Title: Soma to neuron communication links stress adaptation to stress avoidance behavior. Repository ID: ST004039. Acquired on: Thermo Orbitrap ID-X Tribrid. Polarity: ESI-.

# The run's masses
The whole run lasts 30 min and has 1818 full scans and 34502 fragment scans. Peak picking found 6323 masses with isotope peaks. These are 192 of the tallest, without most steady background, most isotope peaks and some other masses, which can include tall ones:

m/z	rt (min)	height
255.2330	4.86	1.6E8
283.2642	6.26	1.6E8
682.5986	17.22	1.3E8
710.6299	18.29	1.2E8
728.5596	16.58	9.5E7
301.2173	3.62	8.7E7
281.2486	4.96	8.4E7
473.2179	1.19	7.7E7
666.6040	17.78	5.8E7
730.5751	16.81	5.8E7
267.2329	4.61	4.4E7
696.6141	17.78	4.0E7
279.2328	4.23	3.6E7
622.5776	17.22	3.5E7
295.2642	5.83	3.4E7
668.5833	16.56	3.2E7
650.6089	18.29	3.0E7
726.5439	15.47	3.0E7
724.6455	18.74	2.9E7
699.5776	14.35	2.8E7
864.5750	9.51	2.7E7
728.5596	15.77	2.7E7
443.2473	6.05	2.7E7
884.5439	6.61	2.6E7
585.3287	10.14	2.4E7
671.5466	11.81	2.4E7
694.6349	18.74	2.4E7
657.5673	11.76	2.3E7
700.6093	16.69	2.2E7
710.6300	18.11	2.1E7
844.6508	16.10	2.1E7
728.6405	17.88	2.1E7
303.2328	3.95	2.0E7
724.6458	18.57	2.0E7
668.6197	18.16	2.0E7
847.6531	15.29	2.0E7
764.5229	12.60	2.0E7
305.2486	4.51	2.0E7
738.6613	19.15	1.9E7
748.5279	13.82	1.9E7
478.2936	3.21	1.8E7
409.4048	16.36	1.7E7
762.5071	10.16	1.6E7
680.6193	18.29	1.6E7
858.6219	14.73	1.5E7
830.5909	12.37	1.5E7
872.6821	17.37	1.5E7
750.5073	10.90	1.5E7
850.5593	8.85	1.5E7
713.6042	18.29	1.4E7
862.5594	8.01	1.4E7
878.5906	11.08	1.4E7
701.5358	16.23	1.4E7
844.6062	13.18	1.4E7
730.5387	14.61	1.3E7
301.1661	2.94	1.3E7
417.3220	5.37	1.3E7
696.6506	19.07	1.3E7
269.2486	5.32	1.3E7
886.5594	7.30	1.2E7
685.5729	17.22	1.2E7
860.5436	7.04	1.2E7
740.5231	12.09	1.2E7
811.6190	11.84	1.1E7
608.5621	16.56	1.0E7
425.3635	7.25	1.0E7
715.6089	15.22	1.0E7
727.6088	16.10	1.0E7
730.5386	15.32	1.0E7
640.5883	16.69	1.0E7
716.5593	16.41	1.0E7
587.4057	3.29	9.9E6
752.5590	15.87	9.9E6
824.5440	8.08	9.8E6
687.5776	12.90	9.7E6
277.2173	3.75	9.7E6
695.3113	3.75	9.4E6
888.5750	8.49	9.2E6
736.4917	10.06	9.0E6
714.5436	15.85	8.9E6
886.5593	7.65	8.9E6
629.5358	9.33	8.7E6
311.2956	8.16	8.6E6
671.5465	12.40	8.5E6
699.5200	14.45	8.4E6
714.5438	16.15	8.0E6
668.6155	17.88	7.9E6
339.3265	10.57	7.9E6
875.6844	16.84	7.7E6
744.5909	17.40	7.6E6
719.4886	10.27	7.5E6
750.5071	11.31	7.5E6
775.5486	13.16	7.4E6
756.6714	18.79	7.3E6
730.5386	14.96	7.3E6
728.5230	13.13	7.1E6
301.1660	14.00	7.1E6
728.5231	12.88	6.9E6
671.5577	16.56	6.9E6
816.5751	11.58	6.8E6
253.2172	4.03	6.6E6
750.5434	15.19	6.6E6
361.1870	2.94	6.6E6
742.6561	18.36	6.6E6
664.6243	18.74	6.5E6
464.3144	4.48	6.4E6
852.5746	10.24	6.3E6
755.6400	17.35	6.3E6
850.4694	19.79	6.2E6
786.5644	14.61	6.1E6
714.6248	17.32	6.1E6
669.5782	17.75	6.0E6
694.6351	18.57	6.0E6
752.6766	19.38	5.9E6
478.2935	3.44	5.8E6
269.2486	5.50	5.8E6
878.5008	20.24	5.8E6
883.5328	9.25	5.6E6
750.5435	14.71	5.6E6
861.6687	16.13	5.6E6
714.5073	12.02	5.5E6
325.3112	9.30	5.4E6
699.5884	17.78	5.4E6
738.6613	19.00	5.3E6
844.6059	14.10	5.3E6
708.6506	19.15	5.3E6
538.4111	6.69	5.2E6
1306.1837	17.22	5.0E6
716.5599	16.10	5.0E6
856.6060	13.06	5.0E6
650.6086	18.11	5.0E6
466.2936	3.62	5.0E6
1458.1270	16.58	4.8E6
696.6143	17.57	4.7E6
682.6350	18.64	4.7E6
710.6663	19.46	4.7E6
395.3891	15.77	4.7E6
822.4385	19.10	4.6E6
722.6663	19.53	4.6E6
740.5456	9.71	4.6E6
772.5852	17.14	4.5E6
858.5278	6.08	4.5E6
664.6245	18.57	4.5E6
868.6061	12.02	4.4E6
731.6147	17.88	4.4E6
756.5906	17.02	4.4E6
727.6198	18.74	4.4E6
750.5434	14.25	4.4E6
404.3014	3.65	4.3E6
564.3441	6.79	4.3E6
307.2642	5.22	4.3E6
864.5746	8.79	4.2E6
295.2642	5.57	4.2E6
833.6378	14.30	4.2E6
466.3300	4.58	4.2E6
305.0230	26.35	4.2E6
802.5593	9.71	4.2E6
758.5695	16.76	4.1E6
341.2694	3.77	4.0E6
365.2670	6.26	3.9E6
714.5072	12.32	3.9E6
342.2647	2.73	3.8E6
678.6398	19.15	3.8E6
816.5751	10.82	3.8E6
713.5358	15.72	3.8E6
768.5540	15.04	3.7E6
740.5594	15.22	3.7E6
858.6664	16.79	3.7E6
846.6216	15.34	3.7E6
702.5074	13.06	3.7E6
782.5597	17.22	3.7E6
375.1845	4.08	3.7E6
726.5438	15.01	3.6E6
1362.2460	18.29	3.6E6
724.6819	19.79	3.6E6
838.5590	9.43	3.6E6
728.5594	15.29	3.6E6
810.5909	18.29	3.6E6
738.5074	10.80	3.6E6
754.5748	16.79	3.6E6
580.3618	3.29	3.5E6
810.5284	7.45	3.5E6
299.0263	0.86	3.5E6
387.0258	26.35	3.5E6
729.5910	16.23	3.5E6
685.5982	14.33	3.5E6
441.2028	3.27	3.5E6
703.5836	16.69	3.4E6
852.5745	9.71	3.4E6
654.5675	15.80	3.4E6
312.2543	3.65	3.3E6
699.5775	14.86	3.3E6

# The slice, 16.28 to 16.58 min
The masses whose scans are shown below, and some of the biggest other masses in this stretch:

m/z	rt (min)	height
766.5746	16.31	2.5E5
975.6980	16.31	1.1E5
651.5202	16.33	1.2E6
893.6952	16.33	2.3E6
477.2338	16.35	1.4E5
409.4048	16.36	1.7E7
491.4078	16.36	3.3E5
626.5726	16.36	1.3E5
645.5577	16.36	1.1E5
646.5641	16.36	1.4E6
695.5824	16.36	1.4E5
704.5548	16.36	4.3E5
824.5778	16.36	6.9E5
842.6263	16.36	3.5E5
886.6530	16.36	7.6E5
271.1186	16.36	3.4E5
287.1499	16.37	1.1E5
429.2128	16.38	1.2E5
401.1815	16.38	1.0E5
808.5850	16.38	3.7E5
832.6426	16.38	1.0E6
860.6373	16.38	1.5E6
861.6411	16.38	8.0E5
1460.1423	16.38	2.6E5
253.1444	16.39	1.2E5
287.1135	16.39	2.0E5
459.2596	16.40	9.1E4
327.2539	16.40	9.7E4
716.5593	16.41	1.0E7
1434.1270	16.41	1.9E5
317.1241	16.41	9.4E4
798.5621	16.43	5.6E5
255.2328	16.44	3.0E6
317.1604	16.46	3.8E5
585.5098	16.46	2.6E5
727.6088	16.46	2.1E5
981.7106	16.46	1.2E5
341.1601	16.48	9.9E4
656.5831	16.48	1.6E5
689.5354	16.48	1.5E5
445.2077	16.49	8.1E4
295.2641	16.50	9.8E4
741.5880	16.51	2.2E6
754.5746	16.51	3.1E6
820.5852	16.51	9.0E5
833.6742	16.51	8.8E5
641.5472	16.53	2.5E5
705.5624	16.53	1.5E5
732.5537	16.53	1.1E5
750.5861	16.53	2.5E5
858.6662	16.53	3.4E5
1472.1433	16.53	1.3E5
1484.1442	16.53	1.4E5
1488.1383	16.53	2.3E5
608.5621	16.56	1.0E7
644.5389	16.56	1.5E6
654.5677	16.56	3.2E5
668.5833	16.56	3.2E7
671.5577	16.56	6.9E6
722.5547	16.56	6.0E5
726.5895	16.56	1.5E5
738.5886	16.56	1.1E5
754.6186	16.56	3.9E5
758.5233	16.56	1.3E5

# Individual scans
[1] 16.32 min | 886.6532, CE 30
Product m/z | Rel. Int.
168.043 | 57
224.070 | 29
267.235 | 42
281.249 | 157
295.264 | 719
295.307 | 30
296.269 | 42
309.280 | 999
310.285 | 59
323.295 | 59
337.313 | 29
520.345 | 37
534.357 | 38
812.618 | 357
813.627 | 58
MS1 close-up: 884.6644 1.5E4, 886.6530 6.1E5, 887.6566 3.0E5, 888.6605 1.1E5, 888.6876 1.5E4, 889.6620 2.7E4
PC 19:1_20:1, C47H90NO8P, [M+CH3COO]-; phosphatidylcholine by its class-specific fragments.
Fragment ions:
  812.618 C46H87NO8P- (C3H6O2 lost)
  323.295 C21H39O2-
  309.280 C20H37O2-
  295.264 C19H35O2-
  281.249 C18H33O2-
  168.043 C4H11NO4P-

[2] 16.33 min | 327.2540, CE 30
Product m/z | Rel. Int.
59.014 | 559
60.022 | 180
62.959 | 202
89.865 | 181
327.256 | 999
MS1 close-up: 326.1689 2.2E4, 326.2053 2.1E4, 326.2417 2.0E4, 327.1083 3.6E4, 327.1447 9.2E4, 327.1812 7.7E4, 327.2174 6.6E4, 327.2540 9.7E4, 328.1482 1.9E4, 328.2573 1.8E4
Tentative composition C19H35O4-. Estimated probability 0.89. The spectrum may be mixed.
Fragment ions:
  327.256 C19H35O4- precursor
  59.014 C2H3O2-

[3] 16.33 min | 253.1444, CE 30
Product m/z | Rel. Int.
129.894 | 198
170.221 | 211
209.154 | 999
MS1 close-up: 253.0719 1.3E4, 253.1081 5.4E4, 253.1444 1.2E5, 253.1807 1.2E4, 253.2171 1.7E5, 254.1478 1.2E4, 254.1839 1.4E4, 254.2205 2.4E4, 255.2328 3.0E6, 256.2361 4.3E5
Ion C14H21O4-, likely [M-H]- of C14H22O4; structure open. Estimated probability 0.78. The spectrum may be mixed.
Fragment ions:
  209.154 C13H21O2- (CO2 lost)
Ranked candidates for C14H22O4 [M-H]-:
  C=C1C(=O)OC(CCCCCCCC)C1C(=O)O (0.26)
  4-methyl-2-octyl-5-oxo-2H-furan-3-carboxylic acid, CCCCCCCCC1OC(=O)C(C)=C1C(=O)O (0.03)
  other (0.71)

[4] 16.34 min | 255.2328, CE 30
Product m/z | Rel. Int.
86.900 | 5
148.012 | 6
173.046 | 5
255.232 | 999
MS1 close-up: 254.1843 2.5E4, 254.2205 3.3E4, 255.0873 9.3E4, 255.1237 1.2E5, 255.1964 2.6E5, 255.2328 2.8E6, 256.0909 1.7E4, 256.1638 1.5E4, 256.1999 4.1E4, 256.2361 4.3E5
Tentative composition C16H31O2-. This scan alone may not settle the call.

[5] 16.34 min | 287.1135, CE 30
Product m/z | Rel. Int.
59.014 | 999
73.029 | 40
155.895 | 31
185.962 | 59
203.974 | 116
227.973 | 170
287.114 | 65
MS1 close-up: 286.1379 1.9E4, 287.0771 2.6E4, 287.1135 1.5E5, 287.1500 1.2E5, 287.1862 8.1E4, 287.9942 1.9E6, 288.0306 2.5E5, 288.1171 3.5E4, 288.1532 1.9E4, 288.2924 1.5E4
Tentative composition C13H19O7-. Estimated probability 0.56. The spectrum may be mixed.
Fragment ions:
  287.114 C13H19O7- precursor
  59.014 C2H3O2-

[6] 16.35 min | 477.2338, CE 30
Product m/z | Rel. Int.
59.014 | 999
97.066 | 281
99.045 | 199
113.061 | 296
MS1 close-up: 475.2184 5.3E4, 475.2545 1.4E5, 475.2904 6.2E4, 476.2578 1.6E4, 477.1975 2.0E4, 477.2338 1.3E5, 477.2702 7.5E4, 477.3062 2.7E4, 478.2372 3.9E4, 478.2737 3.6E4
Tentative composition C22H37O11-. Estimated probability 0.62.
Fragment ions:
  113.061 C6H9O2-
  99.045 C5H7O2-
  97.066 C6H9O-
  59.014 C2H3O2-

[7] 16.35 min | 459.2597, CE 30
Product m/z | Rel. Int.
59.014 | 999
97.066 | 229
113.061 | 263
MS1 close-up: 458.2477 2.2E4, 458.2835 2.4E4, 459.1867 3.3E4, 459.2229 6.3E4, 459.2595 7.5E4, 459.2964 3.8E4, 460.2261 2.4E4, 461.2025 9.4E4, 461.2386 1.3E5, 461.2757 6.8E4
Tentative composition C23H39O9-. Estimated probability 0.58. The spectrum may be mixed.
Fragment ions:
  113.061 C6H9O2-
  97.066 C6H9O-
  59.014 C2H3O2-

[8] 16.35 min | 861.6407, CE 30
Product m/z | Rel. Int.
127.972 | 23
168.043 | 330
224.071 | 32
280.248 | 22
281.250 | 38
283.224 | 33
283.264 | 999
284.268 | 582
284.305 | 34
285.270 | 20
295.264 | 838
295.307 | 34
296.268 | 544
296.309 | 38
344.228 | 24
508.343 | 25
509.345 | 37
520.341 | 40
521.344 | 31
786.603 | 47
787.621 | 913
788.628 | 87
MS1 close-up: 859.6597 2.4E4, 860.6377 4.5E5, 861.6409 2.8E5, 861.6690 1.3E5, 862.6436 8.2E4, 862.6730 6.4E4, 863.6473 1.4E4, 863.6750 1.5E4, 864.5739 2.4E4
Lipid PC 37:1 (C45H88NO8P, [M+CH3COO]-); chains and positions are not fixed. What was isolated is the M+1 isotope of that ion. Estimated probability 0.91.

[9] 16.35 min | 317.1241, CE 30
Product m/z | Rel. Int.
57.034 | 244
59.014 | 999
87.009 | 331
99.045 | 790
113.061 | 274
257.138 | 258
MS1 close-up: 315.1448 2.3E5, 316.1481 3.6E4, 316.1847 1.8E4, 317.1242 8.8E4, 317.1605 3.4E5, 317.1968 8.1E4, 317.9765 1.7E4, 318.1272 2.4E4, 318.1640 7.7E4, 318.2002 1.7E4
Tentative composition C14H21O8-. Estimated probability 0.57. The spectrum may be mixed.
Fragment ions:
  113.061 C6H9O2-
  99.045 C5H7O2-
  87.009 C3H3O3-
  59.014 C2H3O2-
  57.034 C3H5O-

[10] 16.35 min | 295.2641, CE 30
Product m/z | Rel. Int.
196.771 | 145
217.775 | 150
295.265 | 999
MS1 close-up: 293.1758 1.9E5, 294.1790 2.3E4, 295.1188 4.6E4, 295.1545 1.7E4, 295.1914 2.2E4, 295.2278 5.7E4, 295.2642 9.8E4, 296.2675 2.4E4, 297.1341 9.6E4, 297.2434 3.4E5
The ion is C19H35O2-. Possibly formed in the source. The spectrum may be mixed.

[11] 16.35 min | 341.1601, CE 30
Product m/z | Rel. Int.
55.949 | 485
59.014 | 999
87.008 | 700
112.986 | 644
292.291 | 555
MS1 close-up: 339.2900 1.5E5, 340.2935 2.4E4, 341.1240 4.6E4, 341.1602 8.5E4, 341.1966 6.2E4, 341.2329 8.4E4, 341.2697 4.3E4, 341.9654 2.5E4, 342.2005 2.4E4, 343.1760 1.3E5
Tentative composition C17H25O7-. Estimated probability 0.85. The spectrum may be mixed.
Fragment ions:
  87.008 C3H3O3-
  59.014 C2H3O2-

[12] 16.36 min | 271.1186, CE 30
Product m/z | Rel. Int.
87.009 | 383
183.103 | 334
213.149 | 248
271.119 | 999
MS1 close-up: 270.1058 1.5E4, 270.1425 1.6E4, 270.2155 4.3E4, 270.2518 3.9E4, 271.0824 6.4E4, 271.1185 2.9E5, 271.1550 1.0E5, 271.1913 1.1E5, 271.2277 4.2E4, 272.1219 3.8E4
Tentative composition C13H19O6-. Estimated probability 0.66. The spectrum may be mixed.
Fragment ions:
  271.119 C13H19O6- precursor
  183.103 C10H15O3- (C3H4O3 lost)
  87.009 C3H3O3-

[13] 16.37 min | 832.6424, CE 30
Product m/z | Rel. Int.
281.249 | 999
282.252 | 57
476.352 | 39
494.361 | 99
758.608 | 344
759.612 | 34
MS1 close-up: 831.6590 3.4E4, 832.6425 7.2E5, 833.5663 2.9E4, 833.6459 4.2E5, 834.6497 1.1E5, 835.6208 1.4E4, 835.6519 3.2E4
Ion C46H91NO9P-, likely [M+CH3COO]- of C44H88NO7P; structure open. Estimated probability 0.96. Likely class: Glycerophospholipids.
Fragment ions:
  758.608 C43H85NO7P- (C3H6O2 lost)
  494.361 C25H53NO6P-
  281.249 C18H33O2-

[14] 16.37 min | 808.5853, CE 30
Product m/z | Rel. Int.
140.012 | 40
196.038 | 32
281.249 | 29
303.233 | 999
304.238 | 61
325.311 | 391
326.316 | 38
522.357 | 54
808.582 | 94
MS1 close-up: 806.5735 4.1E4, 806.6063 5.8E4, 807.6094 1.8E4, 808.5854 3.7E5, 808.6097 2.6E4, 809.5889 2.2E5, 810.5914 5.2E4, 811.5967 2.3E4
Fragments are those of a phosphatidylethanolamine. Mass fits PE 20:4_21:0, C46H84NO8P, as [M-H]-.
Fragment ions:
  808.582 C46H83NO8P- precursor
  522.357 C26H53NO7P-
  325.311 C21H41O2-
  303.233 C20H31O2-
  140.012 C2H7NO4P-

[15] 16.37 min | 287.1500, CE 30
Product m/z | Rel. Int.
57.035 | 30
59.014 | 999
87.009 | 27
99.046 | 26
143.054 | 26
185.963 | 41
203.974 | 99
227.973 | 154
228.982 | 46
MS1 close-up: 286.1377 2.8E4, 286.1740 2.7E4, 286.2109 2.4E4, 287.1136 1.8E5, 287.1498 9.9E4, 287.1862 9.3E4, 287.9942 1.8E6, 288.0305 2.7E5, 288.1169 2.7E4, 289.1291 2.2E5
Tentative composition C14H23O6-. Estimated probability 0.57. The spectrum may be mixed.
Fragment ions:
  59.014 C2H3O2-

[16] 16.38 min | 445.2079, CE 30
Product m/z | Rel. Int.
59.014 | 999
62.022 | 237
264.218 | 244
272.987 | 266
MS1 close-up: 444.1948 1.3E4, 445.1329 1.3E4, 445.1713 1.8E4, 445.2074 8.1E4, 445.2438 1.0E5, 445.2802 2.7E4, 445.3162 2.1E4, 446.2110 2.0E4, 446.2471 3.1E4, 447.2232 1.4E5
Tentative composition C21H33O10-. This scan alone may not settle the call. Estimated probability 0.88. The spectrum may be mixed.
Fragment ions:
  59.014 C2H3O2-

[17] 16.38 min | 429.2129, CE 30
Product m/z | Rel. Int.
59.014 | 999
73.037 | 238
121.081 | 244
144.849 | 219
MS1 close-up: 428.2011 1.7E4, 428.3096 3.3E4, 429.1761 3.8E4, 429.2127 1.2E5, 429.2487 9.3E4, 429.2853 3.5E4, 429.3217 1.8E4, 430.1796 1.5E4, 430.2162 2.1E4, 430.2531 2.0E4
Tentative composition C21H33O9-. This scan alone may not settle the call. Estimated probability 0.83. The spectrum may be mixed.
Fragment ions:
  59.014 C2H3O2-

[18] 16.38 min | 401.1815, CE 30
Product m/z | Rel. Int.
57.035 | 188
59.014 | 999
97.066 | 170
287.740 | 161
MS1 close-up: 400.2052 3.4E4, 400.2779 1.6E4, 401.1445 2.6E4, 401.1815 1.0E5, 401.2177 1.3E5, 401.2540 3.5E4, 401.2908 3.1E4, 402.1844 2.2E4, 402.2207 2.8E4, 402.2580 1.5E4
Tentative composition C19H29O9-. Estimated probability 0.86. The spectrum may be mixed.
Fragment ions:
  97.066 C6H9O-
  59.014 C2H3O2-
  57.035 C3H5O-

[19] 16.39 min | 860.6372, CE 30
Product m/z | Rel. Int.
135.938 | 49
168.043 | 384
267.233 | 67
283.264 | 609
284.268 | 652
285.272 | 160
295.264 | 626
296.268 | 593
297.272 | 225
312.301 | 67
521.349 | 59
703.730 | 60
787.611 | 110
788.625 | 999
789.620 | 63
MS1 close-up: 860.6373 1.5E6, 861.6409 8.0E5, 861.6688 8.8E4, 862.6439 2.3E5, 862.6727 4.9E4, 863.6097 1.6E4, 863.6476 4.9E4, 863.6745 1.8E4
The ion is C47H91NO10P-.

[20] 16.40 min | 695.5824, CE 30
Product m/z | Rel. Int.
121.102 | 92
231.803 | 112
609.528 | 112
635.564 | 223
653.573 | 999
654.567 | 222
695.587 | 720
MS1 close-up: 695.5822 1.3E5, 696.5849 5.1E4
The ion is C42H79O7-. Estimated probability 0.99.
Fragment ions:
  695.587 C42H79O7- precursor
  653.573 C40H77O6- (C2H2O lost)
  635.564 C40H75O5- (C2H4O2 lost)
  121.102 C9H13-

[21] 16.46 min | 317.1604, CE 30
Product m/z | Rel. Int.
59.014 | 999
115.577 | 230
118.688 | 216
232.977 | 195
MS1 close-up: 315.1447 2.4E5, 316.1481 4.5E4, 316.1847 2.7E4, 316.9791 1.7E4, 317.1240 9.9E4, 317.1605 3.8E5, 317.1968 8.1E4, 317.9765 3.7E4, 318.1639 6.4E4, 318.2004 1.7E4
The ion is C15H25O7-. This scan alone may not settle the call. Estimated probability 0.90.
Fragment ions:
  59.014 C2H3O2-

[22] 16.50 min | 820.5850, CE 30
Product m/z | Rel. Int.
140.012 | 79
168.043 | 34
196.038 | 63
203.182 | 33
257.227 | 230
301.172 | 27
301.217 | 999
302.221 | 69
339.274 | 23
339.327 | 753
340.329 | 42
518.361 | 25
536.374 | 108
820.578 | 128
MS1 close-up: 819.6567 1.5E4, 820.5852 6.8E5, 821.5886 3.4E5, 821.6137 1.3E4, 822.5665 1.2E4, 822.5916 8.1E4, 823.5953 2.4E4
The fragments point to phosphatidylethanolamine: PE 20:5_22:0, C47H84NO8P, [M-H]-.
Fragment ions:
  820.578 C47H83NO8P- precursor
  536.374 C27H55NO7P-
  339.327 C22H43O2-
  301.217 C20H29O2-
  257.227 C19H29-
  196.038 C5H11NO5P-
  140.012 C2H7NO4P-

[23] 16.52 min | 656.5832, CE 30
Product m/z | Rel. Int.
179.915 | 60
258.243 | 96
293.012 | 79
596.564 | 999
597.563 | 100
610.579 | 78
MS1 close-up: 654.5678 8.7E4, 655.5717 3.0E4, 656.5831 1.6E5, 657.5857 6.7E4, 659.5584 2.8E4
The ion is C39H78NO6-. Estimated probability 0.94.
Fragment ions:
  610.579 C38H76NO4- (CH2O2 lost)
  596.564 C37H74NO4- (C2H4O2 lost)
  258.243 C15H32NO2-

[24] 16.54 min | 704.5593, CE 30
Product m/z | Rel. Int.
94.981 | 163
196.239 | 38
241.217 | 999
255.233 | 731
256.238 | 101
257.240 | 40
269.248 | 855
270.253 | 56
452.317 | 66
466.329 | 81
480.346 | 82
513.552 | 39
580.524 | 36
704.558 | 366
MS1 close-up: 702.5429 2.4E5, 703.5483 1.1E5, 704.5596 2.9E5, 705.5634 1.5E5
The ion is C39H79NO7P-. Estimated probability 0.98. Likely class: Glycerophospholipids.
Fragment ions:
  704.558 C39H79NO7P- precursor
  480.346 C24H51NO6P-
  466.329 C23H49NO6P-
  269.248 C17H33O2-
  255.233 C16H31O2-
  241.217 C15H29O2-

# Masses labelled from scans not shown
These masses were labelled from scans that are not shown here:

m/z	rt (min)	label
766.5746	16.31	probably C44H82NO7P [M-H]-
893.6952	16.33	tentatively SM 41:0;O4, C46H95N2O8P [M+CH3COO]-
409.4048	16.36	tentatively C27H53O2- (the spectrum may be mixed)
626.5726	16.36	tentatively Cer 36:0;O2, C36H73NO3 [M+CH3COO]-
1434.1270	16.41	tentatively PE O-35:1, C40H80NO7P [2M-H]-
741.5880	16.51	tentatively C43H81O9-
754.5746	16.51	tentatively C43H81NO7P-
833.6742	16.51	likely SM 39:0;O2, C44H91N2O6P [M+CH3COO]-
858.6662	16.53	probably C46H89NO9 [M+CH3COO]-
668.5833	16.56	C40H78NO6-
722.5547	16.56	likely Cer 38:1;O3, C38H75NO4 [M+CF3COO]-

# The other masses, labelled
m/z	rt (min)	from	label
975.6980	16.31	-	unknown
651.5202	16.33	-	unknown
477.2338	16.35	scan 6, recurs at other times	tentatively C22H37O11- (perhaps background, or a peak's tail)
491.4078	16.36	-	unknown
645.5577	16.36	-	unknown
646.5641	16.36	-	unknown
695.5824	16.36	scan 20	C42H79O7-
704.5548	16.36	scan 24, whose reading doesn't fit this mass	unknown
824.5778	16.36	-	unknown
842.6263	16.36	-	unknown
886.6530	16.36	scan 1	PC 19:1_20:1, C47H90NO8P [M+CH3COO]-
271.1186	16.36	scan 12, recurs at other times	tentatively C13H19O6- (the spectrum may be mixed) (perhaps background, or a peak's tail)
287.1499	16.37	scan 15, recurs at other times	tentatively C14H23O6- (the spectrum may be mixed) (perhaps background, or a peak's tail)
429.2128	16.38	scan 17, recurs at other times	tentatively C21H33O9- (the spectrum may be mixed) (perhaps background, or a peak's tail)
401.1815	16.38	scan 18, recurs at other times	tentatively C19H29O9- (the spectrum may be mixed) (perhaps background, or a peak's tail)
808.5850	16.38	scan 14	PE 20:4_21:0, C46H84NO8P [M-H]-
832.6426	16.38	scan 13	probably C44H88NO7P [M+CH3COO]-
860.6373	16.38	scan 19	probably C47H91NO10P-
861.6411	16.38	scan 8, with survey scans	probably an isotope peak of 860.6373
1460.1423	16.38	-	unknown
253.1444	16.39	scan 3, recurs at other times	probably C14H22O4 [M-H]- (the spectrum may be mixed) (perhaps background, or a peak's tail)
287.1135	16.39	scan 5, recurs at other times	tentatively C13H19O7- (the spectrum may be mixed) (perhaps background, or a peak's tail)
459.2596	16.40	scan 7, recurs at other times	tentatively C23H39O9- (the spectrum may be mixed) (perhaps background, or a peak's tail)
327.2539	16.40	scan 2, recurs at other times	tentatively C19H35O4- (the spectrum may be mixed) (perhaps background, or a peak's tail)
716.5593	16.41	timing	probably [M-H]- of the molecule that gives 1434.1270 (tentatively PE O-35:1)
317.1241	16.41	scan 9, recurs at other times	tentatively C14H21O8- (the spectrum may be mixed) (perhaps background, or a peak's tail)
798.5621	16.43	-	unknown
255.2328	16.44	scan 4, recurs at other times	tentatively C16H31O2- (perhaps background, or a peak's tail)
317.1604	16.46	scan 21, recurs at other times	probably C15H25O7- (perhaps background, or a peak's tail)
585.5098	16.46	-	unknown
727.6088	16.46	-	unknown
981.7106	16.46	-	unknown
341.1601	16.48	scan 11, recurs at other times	tentatively C17H25O7- (the spectrum may be mixed) (perhaps background, or a peak's tail)
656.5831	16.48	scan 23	C39H78NO6-
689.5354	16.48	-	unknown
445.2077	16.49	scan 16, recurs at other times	tentatively C21H33O10- (the spectrum may be mixed) (perhaps background, or a peak's tail)
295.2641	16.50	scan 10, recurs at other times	probably C19H35O2- (the spectrum may be mixed) (perhaps background, or a peak's tail)
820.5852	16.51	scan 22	PE 20:5_22:0, C47H84NO8P [M-H]-
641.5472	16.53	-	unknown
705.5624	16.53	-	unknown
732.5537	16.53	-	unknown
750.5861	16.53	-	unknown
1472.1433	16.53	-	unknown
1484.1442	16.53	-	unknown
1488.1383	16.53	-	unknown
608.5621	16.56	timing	probably [M-H]- of the molecule that gives 722.5547 (likely Cer 38:1;O3)
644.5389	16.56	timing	probably [M+Cl]- of the molecule that gives 722.5547 (likely Cer 38:1;O3)
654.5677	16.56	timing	probably [M+HCOO]- of the molecule that gives 722.5547 (likely Cer 38:1;O3)
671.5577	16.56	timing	probably [M+NO3]- of the molecule that gives 722.5547 (likely Cer 38:1;O3)
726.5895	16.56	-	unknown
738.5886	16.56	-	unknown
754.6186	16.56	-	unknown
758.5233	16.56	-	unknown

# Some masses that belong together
- At 16.41 min, 2 masses probably come from one molecule, tentatively PE O-35:1 (C40H80NO7P): 1434.1270 [2M-H]- and 716.5593 [M-H]-.
- At 16.56 min, 5 masses probably come from one molecule, likely Cer 38:1;O3 (C38H75NO4): 722.5547 [M+CF3COO]-, 608.5621 [M-H]-, 654.5677 [M+HCOO]-, 644.5389 [M+Cl]- and 671.5577 [M+NO3]-.